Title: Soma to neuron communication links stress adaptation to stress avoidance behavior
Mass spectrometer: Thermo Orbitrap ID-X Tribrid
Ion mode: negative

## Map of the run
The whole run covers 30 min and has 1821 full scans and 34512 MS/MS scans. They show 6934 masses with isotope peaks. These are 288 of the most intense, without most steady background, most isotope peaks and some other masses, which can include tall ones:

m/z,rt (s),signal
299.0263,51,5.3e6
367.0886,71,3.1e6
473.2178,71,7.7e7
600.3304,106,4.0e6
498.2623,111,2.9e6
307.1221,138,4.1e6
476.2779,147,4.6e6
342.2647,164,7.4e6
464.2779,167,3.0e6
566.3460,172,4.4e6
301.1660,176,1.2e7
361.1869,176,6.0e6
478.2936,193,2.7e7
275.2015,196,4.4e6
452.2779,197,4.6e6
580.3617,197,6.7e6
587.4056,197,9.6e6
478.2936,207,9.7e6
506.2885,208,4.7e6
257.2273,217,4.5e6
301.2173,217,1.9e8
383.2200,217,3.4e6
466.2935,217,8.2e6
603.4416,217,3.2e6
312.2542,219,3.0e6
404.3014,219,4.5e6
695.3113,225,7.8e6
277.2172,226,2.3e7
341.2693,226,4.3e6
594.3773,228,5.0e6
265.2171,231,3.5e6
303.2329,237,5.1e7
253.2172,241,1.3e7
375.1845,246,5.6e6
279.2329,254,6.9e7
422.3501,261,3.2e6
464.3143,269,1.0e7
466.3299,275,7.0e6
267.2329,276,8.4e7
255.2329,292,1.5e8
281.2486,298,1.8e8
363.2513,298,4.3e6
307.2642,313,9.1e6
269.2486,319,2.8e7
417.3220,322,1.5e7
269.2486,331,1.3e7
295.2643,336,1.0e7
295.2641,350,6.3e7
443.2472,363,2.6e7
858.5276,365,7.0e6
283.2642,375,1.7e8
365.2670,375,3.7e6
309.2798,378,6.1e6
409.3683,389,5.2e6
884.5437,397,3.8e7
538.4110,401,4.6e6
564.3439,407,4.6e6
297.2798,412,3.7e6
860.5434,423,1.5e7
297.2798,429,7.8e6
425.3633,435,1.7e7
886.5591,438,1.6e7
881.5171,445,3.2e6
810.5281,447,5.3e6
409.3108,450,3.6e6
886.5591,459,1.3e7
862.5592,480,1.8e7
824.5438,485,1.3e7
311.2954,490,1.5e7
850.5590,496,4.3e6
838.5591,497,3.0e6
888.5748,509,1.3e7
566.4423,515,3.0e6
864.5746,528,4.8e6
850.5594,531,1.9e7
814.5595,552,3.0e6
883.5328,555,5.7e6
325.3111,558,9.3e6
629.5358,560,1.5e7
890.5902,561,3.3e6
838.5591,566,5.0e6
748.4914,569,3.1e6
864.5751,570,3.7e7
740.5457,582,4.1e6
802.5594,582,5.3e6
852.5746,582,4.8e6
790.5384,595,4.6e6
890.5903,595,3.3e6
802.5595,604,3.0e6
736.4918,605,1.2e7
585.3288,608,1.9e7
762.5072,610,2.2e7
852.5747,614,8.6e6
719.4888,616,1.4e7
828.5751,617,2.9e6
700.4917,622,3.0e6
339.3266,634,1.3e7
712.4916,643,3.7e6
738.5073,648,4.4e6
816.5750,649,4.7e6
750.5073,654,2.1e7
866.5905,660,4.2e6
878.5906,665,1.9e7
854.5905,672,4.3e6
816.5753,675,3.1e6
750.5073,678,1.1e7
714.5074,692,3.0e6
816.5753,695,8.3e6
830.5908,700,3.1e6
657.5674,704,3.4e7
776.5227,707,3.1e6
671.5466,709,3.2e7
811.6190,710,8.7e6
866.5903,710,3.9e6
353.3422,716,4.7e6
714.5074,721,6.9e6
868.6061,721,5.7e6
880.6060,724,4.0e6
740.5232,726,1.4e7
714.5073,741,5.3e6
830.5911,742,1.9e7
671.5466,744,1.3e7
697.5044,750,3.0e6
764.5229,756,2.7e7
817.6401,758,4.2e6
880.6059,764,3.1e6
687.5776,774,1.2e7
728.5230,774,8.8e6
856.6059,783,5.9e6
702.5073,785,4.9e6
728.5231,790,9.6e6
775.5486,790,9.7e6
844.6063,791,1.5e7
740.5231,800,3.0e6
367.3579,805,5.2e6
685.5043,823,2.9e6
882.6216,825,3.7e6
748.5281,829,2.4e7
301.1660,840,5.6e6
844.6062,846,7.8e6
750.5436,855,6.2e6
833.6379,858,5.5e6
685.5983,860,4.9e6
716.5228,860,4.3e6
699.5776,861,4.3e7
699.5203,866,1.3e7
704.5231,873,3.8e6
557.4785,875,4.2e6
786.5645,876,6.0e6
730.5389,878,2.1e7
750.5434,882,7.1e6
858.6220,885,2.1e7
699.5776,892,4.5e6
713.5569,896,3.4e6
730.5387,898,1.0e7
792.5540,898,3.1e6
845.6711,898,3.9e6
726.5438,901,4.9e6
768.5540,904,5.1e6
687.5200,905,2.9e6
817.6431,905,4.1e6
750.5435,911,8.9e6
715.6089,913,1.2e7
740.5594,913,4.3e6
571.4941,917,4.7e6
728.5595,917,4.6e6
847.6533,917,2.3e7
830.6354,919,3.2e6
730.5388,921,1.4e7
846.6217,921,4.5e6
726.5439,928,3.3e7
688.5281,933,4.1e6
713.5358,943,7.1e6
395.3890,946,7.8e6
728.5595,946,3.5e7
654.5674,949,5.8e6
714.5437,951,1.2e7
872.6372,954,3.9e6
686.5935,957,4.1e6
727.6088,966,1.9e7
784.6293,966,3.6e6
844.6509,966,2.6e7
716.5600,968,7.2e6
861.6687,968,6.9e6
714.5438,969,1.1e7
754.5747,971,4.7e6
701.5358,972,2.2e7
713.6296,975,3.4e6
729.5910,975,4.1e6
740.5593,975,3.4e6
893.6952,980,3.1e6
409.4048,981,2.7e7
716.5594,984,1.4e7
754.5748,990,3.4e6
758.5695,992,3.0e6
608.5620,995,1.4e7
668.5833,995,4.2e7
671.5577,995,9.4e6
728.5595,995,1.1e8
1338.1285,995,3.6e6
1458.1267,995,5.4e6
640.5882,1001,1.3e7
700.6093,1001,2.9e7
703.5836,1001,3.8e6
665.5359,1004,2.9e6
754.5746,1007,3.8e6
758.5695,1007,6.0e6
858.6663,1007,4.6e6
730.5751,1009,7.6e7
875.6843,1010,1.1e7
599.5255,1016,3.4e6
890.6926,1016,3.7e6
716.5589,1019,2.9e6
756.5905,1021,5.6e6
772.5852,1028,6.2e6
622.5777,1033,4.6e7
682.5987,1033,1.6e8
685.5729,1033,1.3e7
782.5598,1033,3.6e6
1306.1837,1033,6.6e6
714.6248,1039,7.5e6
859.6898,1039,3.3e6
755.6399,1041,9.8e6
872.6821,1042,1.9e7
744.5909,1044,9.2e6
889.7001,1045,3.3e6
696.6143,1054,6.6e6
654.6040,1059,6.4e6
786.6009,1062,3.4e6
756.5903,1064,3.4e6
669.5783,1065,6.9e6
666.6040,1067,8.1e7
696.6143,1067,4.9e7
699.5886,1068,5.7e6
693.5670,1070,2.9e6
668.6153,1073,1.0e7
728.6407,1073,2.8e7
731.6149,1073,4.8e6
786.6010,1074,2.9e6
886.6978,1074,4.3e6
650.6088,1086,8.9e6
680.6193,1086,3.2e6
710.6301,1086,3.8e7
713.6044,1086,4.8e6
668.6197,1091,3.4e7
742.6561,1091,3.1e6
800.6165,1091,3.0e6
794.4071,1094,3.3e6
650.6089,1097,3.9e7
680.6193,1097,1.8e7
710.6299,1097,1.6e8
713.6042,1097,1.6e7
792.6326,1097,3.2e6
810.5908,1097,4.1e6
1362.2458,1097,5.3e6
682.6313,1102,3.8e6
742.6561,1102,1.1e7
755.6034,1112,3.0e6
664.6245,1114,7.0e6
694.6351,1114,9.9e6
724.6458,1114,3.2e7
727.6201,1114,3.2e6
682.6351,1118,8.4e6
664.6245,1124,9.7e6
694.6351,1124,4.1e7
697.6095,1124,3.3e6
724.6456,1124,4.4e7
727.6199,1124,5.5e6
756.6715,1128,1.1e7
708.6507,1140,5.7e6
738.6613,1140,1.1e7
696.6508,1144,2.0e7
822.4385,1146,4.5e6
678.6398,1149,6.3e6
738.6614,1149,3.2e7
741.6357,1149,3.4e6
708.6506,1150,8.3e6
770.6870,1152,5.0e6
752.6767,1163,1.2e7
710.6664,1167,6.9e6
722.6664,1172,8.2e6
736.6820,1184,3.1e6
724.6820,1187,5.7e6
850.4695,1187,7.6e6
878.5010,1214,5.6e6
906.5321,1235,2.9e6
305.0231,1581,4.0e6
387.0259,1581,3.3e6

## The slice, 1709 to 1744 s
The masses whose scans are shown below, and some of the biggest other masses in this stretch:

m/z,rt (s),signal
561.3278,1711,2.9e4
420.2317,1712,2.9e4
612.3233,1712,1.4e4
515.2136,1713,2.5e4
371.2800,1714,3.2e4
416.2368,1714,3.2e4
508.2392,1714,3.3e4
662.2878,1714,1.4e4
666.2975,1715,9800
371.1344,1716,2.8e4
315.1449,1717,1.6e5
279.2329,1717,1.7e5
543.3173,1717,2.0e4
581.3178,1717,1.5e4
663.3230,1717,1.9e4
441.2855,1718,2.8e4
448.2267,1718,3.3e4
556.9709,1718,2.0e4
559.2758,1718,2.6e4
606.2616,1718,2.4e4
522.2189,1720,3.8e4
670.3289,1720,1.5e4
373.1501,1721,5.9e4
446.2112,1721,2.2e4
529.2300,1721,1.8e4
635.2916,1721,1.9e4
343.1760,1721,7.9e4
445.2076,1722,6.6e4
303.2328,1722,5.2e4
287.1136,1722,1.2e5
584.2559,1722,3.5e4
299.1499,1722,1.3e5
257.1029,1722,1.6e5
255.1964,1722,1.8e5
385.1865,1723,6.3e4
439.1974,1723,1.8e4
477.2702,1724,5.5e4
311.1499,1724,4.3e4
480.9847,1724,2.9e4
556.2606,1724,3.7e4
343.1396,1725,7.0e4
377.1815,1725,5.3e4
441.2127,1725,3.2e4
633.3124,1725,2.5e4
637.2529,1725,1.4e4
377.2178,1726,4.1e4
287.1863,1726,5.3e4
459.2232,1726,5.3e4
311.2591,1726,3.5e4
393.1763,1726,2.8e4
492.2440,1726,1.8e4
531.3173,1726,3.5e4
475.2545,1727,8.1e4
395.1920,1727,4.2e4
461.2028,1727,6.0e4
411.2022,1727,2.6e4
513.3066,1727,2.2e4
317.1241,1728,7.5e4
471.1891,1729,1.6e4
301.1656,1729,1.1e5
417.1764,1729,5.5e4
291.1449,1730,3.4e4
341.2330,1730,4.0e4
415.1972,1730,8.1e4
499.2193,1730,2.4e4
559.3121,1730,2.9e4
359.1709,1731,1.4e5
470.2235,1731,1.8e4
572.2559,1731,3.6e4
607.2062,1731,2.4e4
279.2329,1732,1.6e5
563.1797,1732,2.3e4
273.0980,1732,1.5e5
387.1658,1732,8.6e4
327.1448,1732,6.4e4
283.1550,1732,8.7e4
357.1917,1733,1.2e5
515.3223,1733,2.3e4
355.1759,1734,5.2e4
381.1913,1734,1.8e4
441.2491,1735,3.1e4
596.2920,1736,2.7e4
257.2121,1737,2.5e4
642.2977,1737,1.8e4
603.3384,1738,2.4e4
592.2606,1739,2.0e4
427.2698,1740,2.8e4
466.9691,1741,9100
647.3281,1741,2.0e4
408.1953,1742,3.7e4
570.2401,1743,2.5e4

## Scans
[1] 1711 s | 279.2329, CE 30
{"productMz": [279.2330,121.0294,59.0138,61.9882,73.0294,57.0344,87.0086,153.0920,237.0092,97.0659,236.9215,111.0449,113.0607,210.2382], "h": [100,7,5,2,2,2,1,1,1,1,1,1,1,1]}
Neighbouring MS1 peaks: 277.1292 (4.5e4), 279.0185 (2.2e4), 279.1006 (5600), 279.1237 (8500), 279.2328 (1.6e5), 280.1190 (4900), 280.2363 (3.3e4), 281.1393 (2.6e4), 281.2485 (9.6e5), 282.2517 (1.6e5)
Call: The ion is C18H31O2-.

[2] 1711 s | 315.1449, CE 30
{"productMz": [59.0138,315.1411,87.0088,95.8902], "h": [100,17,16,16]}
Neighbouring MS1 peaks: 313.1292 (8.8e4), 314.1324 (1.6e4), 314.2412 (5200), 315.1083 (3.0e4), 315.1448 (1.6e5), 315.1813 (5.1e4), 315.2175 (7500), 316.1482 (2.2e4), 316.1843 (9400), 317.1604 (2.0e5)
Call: Best ion formula, uncertain: C15H23O7-. This scan alone may not settle the call.
Peak assignments: 59.0138: C2H3O2-; 87.0088: C3H3O3-

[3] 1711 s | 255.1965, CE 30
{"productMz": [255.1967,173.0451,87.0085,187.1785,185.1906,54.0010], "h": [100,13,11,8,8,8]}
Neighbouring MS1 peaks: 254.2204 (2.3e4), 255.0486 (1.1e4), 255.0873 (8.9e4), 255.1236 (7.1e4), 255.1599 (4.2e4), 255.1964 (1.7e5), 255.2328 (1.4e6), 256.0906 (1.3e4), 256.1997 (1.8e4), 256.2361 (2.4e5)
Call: Best ion formula, uncertain: C15H27O3-. This scan alone may not settle the call. The spectrum may be mixed.

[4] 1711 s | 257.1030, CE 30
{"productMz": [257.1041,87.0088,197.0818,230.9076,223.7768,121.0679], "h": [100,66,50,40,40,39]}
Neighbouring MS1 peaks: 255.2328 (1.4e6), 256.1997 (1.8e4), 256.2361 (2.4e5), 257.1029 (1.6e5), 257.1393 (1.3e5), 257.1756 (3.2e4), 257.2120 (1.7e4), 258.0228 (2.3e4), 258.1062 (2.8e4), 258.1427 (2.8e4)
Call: Best ion formula, uncertain: C12H17O6-. The spectrum may be mixed.

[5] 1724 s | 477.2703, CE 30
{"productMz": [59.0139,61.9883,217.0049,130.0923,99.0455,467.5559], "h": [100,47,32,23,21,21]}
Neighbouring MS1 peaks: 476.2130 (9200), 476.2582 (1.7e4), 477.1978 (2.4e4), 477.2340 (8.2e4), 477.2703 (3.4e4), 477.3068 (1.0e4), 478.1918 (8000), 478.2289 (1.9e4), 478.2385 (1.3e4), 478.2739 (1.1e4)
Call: No annotation. The spectrum may be mixed.

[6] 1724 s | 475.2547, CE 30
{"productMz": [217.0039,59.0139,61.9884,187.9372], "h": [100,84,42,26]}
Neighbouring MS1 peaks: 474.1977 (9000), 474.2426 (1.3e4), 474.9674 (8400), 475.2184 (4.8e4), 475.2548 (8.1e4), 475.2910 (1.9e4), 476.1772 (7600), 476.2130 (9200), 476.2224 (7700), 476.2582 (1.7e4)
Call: Best ion formula, uncertain: C23H39O10-. This ion alone may not settle the call. Some main peaks are unassigned, so the spectrum may be mixed. The spectrum may be mixed.

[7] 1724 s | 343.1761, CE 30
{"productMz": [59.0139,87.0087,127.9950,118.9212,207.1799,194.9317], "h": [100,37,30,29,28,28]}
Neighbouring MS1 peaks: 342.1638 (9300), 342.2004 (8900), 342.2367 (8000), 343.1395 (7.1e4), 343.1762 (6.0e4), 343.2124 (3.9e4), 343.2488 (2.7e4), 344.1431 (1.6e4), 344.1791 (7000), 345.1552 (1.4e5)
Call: The ion is C17H27O7-. This scan alone may not settle the call. The spectrum may be mixed.
Peak assignments: 59.0139: C2H3O2-; 87.0087: C3H3O3-

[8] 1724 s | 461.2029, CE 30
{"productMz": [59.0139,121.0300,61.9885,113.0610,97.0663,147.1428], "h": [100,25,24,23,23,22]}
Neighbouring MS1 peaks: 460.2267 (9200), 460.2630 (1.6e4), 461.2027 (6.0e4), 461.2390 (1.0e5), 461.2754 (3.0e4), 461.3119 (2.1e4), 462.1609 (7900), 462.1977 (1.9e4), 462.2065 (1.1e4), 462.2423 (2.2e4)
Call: Best ion formula, uncertain: C21H33O11-. This scan alone may not settle the call. The spectrum may be mixed.
Peak assignments: 59.0139: C2H3O2-; 97.0663: C6H9O-; 113.0610: C6H9O2-; 121.0300: C7H5O2-

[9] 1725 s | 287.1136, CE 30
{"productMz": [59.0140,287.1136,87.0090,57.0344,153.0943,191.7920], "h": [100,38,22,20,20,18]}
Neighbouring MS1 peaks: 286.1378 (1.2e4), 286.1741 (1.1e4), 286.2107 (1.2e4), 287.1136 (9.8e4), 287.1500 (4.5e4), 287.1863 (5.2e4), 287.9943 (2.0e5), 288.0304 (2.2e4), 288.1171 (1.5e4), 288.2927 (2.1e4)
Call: Best ion formula, uncertain: C13H19O7-. The spectrum may be mixed.
Peak assignments: 57.0344: C3H5O-; 59.0140: C2H3O2-; 87.0090: C3H3O3-; 287.1136: C13H19O7- (precursor)

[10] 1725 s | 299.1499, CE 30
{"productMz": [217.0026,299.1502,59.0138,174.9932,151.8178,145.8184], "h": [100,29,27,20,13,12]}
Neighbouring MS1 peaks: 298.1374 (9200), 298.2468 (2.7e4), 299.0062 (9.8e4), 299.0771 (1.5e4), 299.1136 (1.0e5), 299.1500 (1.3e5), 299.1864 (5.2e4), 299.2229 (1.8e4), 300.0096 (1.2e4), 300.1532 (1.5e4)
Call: Best ion formula, uncertain: C15H23O6-. This ion alone may not settle the call. Some main peaks are unassigned, so the spectrum may be mixed. The spectrum may be mixed.

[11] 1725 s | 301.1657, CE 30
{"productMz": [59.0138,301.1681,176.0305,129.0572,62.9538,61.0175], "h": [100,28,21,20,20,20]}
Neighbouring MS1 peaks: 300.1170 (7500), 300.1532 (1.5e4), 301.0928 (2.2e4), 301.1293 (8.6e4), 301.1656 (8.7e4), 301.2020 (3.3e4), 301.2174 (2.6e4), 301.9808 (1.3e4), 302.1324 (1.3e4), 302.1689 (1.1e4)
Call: Best ion formula, uncertain: C15H25O6-. The spectrum may be mixed.
Peak assignments: 59.0138: C2H3O2-; 301.1681: C15H25O6- (precursor)

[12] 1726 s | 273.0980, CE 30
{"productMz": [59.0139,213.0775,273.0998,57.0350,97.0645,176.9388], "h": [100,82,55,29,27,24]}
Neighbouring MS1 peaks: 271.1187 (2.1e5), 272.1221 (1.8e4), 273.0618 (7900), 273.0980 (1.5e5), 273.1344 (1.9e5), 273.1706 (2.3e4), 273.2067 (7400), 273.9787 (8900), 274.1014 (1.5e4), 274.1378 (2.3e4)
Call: Losses from the precursor: C2H4O2 to 213.0775. The spectrum may be mixed.

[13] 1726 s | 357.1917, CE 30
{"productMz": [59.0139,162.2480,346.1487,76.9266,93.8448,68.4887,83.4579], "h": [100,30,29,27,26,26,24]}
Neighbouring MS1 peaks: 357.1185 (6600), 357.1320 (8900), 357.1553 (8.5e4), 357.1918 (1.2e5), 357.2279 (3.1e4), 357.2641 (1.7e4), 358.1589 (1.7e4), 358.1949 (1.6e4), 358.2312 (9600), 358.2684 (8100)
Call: Best ion formula, uncertain: C18H29O7-. Some main peaks are unassigned, so the spectrum may be mixed. The spectrum may be mixed.

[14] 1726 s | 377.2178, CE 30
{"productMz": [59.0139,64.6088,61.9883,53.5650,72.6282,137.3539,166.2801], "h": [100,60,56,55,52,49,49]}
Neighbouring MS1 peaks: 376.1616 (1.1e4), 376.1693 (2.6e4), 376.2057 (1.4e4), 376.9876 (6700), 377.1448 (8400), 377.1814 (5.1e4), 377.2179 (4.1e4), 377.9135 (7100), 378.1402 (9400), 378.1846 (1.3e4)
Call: Best ion formula, uncertain: C18H33O8-. This scan alone may not settle the call. Some main peaks are unassigned, so the spectrum may be mixed. The spectrum may be mixed.

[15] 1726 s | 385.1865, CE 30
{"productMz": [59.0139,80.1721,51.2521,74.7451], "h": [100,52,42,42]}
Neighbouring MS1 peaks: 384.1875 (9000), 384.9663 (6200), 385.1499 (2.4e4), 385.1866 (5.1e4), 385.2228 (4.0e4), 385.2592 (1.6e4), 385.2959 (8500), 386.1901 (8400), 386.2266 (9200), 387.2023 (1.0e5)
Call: The ion is C19H29O8-. This scan alone may not settle the call. Some main peaks are unassigned, so the spectrum may be mixed. The spectrum may be mixed.

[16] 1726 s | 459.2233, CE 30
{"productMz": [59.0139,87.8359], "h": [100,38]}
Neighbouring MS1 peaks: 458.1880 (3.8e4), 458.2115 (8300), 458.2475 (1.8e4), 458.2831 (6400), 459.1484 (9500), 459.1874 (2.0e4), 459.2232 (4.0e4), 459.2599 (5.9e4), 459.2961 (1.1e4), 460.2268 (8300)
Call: Best ion formula, uncertain: C22H35O10-. This scan alone may not settle the call. The spectrum may be mixed.
Peak assignments: 59.0139: C2H3O2-

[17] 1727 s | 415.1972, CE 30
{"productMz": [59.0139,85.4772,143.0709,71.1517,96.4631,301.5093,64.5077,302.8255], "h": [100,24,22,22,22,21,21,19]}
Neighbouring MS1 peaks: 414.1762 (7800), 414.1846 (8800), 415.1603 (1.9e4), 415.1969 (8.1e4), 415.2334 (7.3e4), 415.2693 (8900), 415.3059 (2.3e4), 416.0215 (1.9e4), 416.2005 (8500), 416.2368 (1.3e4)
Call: The ion is C20H31O9-. This scan alone may not settle the call. Some main peaks are unassigned, so the spectrum may be mixed. The spectrum may be mixed.

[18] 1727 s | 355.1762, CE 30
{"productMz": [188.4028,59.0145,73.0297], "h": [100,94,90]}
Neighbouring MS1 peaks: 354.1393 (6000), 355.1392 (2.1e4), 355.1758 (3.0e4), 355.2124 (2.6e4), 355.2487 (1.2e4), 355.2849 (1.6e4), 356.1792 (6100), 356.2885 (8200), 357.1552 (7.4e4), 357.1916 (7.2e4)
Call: The ion is C18H27O7-. This ion alone may not settle the call. The spectrum may be mixed.
Peak assignments: 59.0145: C2H3O2-; 73.0297: C3H5O2-

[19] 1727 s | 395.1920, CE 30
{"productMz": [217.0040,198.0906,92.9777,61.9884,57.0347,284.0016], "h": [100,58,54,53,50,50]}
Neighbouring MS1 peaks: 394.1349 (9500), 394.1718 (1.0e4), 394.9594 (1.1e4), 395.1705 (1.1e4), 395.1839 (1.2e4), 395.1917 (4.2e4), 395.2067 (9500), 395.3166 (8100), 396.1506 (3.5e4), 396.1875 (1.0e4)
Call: Best ion formula, uncertain: C17H31O10-. This ion alone may not settle the call. Some main peaks are unassigned, so the spectrum may be mixed. The spectrum may be mixed.

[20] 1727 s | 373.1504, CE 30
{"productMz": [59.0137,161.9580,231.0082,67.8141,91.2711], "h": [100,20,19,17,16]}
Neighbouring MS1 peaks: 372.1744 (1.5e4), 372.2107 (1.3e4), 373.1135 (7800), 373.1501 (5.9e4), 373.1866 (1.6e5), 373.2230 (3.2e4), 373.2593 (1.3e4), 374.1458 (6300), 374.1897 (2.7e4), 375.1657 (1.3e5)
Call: Best ion formula, uncertain: C17H25O9-. This scan alone may not settle the call. The spectrum may be mixed.
Peak assignments: 59.0137: C2H3O2-

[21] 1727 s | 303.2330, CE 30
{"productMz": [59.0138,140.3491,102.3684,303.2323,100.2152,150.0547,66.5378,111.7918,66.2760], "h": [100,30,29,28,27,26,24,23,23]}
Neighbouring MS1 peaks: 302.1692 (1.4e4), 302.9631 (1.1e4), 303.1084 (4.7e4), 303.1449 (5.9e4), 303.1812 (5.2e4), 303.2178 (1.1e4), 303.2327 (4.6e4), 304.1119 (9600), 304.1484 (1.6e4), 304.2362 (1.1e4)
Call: The ion is C20H31O2-. This scan alone may not settle the call. Some main peaks are unassigned, so the spectrum may be mixed. The spectrum may be mixed.

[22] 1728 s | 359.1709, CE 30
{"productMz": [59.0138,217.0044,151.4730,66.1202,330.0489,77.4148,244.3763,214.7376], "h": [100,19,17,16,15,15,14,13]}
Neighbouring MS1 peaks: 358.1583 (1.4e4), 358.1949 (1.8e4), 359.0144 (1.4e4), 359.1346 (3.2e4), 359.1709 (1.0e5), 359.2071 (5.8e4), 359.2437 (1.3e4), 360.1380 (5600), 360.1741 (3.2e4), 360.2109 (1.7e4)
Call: Best ion formula, uncertain: C17H27O8-. Some main peaks are unassigned, so the spectrum may be mixed. The spectrum may be mixed.

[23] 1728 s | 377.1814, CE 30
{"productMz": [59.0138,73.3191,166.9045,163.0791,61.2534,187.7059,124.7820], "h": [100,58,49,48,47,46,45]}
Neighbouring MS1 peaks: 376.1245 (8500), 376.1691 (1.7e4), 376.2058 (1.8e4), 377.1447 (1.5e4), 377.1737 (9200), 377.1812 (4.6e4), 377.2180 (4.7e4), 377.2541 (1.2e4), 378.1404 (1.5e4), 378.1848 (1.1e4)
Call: Best ion formula, uncertain: C17H29O9-. This scan alone may not settle the call. Some main peaks are unassigned, so the spectrum may be mixed. The spectrum may be mixed.

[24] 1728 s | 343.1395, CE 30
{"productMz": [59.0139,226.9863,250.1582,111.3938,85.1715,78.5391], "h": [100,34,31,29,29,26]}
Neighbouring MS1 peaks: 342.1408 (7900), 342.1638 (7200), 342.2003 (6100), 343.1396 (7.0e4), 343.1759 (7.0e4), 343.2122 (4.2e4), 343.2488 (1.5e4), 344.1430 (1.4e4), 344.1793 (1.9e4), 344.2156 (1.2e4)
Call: Best ion formula, uncertain: C16H23O8-. The spectrum may be mixed.
Peak assignments: 59.0139: C2H3O2-

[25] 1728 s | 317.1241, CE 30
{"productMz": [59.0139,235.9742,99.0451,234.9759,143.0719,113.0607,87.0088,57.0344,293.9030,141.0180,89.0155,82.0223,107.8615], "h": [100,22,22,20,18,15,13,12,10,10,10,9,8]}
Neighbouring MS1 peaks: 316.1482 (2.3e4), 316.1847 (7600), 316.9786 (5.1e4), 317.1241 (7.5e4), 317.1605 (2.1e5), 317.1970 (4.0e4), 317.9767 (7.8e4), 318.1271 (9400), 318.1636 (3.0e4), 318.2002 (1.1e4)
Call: Best ion formula, uncertain: C14H21O8-. This ion alone may not settle the call. The spectrum may be mixed.
Peak assignments: 57.0344: C3H5O-; 59.0139: C2H3O2-; 87.0088: C3H3O3-; 99.0451: C5H7O2-; 113.0607: C6H9O2-; 143.0719: C7H11O3- (loss of C7H10O5)

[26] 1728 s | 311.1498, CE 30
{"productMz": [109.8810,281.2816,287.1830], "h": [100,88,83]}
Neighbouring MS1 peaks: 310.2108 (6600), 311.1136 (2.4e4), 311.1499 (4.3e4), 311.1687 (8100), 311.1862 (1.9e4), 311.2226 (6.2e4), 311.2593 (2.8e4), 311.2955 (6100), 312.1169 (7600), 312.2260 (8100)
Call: Best ion formula, uncertain: C16H23O6-. This ion alone may not settle the call. The spectrum may be mixed.

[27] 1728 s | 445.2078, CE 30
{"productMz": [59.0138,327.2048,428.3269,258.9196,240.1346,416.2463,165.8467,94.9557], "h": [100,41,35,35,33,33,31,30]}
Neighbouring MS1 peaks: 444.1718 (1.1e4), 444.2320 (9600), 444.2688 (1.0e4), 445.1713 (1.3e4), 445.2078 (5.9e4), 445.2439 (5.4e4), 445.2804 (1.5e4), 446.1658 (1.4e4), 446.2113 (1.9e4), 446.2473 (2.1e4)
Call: Best ion formula, uncertain: C21H33O10-. This scan alone may not settle the call. The spectrum may be mixed.

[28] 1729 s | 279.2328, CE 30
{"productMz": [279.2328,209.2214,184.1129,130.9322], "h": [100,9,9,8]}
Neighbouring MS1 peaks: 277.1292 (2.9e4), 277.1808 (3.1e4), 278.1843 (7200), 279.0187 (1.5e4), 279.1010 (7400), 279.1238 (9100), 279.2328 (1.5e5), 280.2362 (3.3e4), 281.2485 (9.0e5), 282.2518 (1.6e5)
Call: Best ion formula, uncertain: C18H31O2-. This scan alone may not settle the call.

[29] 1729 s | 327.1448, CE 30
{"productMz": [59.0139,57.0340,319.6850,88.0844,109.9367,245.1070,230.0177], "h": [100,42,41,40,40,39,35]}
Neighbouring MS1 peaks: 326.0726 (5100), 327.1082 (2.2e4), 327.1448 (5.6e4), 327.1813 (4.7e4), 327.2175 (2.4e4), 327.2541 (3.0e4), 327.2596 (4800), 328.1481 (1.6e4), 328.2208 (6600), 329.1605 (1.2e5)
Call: Best ion formula, uncertain: C16H23O7-. This scan alone may not settle the call. The spectrum may be mixed.

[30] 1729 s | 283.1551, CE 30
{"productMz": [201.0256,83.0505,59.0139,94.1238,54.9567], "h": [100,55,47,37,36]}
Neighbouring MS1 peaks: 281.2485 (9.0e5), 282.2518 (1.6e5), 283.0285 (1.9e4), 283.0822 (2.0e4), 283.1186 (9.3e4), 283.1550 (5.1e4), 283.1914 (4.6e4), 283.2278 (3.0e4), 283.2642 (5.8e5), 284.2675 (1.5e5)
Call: The ion is C15H23O5-. This scan alone may not settle the call. The spectrum may be mixed.

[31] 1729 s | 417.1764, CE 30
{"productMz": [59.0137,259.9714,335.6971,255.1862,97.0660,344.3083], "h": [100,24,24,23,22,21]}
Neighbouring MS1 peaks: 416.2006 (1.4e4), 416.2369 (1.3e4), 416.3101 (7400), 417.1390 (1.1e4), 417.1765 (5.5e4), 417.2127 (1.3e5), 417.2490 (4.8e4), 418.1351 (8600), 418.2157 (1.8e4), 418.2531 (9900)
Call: Best ion formula, uncertain: C19H29O10-. This scan alone may not settle the call. The spectrum may be mixed.
Peak assignments: 59.0137: C2H3O2-; 97.0660: C6H9O-

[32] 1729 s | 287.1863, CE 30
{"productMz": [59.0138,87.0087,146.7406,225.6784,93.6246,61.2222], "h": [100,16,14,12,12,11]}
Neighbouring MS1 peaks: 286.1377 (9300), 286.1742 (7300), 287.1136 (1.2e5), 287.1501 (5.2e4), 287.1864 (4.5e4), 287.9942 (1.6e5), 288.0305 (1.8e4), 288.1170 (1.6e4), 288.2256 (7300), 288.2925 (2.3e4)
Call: The ion is C15H27O5-. This scan alone may not settle the call. The spectrum may be mixed.
Peak assignments: 59.0138: C2H3O2-; 87.0087: C3H3O3-

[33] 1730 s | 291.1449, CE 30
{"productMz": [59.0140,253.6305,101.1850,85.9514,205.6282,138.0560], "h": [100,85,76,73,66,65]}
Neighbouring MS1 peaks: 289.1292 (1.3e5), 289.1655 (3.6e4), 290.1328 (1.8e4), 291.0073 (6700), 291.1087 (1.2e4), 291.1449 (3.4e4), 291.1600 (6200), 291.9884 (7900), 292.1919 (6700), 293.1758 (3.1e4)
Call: The ion is C13H23O7-. This ion alone may not settle the call. Some main peaks are unassigned, so the spectrum may be mixed.

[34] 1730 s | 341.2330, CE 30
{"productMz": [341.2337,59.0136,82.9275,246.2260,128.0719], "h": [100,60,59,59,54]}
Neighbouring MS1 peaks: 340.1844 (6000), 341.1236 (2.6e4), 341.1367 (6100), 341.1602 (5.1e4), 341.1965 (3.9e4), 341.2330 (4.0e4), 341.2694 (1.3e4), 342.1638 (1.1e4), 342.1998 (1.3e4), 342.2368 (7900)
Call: Best ion formula, uncertain: C19H33O5-. Some main peaks are unassigned, so the spectrum may be mixed. The spectrum may be mixed.

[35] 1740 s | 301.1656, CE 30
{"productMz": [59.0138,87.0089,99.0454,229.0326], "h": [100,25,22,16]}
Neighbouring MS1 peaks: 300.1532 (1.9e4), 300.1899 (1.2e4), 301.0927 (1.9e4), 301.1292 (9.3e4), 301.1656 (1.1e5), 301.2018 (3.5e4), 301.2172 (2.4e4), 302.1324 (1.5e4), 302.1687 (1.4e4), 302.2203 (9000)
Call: The ion is C15H25O6-.
Peak assignments: 59.0138: C2H3O2-; 87.0089: C3H3O3-; 99.0454: C5H7O2-

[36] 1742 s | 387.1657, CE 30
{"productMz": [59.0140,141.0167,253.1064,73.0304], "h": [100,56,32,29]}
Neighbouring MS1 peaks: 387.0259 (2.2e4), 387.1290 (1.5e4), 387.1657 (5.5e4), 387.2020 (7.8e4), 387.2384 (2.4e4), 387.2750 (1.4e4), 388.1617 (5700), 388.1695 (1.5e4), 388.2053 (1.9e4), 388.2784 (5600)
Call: The ion is C18H27O9-.
Peak assignments: 59.0140: C2H3O2-; 73.0304: C3H5O2-

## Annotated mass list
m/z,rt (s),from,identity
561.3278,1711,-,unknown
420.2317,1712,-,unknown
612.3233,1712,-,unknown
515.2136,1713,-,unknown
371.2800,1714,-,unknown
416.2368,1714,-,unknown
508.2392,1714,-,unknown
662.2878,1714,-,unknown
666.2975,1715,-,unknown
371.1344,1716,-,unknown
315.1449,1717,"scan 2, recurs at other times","tentatively C15H23O7- (perhaps background, or a peak's tail)"
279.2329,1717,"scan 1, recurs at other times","probably C18H31O2- (perhaps background, or a peak's tail)"
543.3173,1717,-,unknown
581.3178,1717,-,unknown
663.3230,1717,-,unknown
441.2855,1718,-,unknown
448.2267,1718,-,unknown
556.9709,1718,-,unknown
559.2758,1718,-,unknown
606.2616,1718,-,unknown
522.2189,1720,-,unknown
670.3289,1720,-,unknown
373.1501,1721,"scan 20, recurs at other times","tentatively C17H25O9- (the spectrum may be mixed) (perhaps background, or a peak's tail)"
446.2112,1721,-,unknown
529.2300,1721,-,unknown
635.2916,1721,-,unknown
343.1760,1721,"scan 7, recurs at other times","probably C17H27O7- (the spectrum may be mixed) (perhaps background, or a peak's tail)"
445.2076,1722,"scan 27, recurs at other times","tentatively C21H33O10- (the spectrum may be mixed) (perhaps background, or a peak's tail)"
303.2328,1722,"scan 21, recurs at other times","probably C20H31O2- (the spectrum may be mixed) (perhaps background, or a peak's tail)"
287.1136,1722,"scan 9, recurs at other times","tentatively C13H19O7- (the spectrum may be mixed) (perhaps background, or a peak's tail)"
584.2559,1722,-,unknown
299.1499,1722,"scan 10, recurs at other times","tentatively C15H23O6- (the spectrum may be mixed) (perhaps background, or a peak's tail)"
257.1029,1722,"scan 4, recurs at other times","tentatively C12H17O6- (the spectrum may be mixed) (perhaps background, or a peak's tail)"
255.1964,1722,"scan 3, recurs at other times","tentatively C15H27O3- (the spectrum may be mixed) (perhaps background, or a peak's tail)"
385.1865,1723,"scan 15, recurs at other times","probably C19H29O8- (the spectrum may be mixed) (perhaps background, or a peak's tail)"
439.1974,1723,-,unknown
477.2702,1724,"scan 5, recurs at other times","unknown (perhaps background, or a peak's tail)"
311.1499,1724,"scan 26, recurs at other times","tentatively C16H23O6- (the spectrum may be mixed) (perhaps background, or a peak's tail)"
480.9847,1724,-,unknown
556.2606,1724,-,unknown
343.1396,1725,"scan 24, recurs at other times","tentatively C16H23O8- (the spectrum may be mixed) (perhaps background, or a peak's tail)"
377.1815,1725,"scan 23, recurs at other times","tentatively C17H29O9- (the spectrum may be mixed) (perhaps background, or a peak's tail)"
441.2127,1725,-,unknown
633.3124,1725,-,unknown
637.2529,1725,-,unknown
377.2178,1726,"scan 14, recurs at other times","tentatively C18H33O8- (the spectrum may be mixed) (perhaps background, or a peak's tail)"
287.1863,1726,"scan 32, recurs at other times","probably C15H27O5- (the spectrum may be mixed) (perhaps background, or a peak's tail)"
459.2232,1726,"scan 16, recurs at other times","tentatively C22H35O10- (the spectrum may be mixed) (perhaps background, or a peak's tail)"
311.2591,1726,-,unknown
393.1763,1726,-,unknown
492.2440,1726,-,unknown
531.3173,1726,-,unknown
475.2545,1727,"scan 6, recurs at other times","tentatively C23H39O10- (the spectrum may be mixed) (perhaps background, or a peak's tail)"
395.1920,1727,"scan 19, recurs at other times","tentatively C17H31O10- (the spectrum may be mixed) (perhaps background, or a peak's tail)"
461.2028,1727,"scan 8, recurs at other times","tentatively C21H33O11- (the spectrum may be mixed) (perhaps background, or a peak's tail)"
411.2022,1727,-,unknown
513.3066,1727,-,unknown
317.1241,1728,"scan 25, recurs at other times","tentatively C14H21O8- (the spectrum may be mixed) (perhaps background, or a peak's tail)"
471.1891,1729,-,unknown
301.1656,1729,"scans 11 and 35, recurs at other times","tentatively C15H25O6- (the spectrum may be mixed) (perhaps background, or a peak's tail)"
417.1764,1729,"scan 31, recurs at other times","tentatively C19H29O10- (the spectrum may be mixed) (perhaps background, or a peak's tail)"
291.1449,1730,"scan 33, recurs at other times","probably C13H23O7- (the spectrum may be mixed) (perhaps background, or a peak's tail)"
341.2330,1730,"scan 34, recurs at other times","tentatively C19H33O5- (the spectrum may be mixed) (perhaps background, or a peak's tail)"
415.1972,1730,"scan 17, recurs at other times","probably C20H31O9- (the spectrum may be mixed) (perhaps background, or a peak's tail)"
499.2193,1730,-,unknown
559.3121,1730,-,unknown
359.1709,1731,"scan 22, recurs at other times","tentatively C17H27O8- (the spectrum may be mixed) (perhaps background, or a peak's tail)"
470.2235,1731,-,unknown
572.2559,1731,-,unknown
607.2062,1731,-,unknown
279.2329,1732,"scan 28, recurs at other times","tentatively C18H31O2- (perhaps background, or a peak's tail)"
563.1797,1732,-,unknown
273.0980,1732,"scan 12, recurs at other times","unknown (perhaps background, or a peak's tail)"
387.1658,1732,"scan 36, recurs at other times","C18H27O9- (perhaps background, or a peak's tail)"
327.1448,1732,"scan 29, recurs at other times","tentatively C16H23O7- (the spectrum may be mixed) (perhaps background, or a peak's tail)"
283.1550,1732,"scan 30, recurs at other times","probably C15H23O5- (the spectrum may be mixed) (perhaps background, or a peak's tail)"
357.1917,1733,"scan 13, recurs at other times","tentatively C18H29O7- (the spectrum may be mixed) (perhaps background, or a peak's tail)"
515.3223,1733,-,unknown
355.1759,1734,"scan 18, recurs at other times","probably C18H27O7- (the spectrum may be mixed) (perhaps background, or a peak's tail)"
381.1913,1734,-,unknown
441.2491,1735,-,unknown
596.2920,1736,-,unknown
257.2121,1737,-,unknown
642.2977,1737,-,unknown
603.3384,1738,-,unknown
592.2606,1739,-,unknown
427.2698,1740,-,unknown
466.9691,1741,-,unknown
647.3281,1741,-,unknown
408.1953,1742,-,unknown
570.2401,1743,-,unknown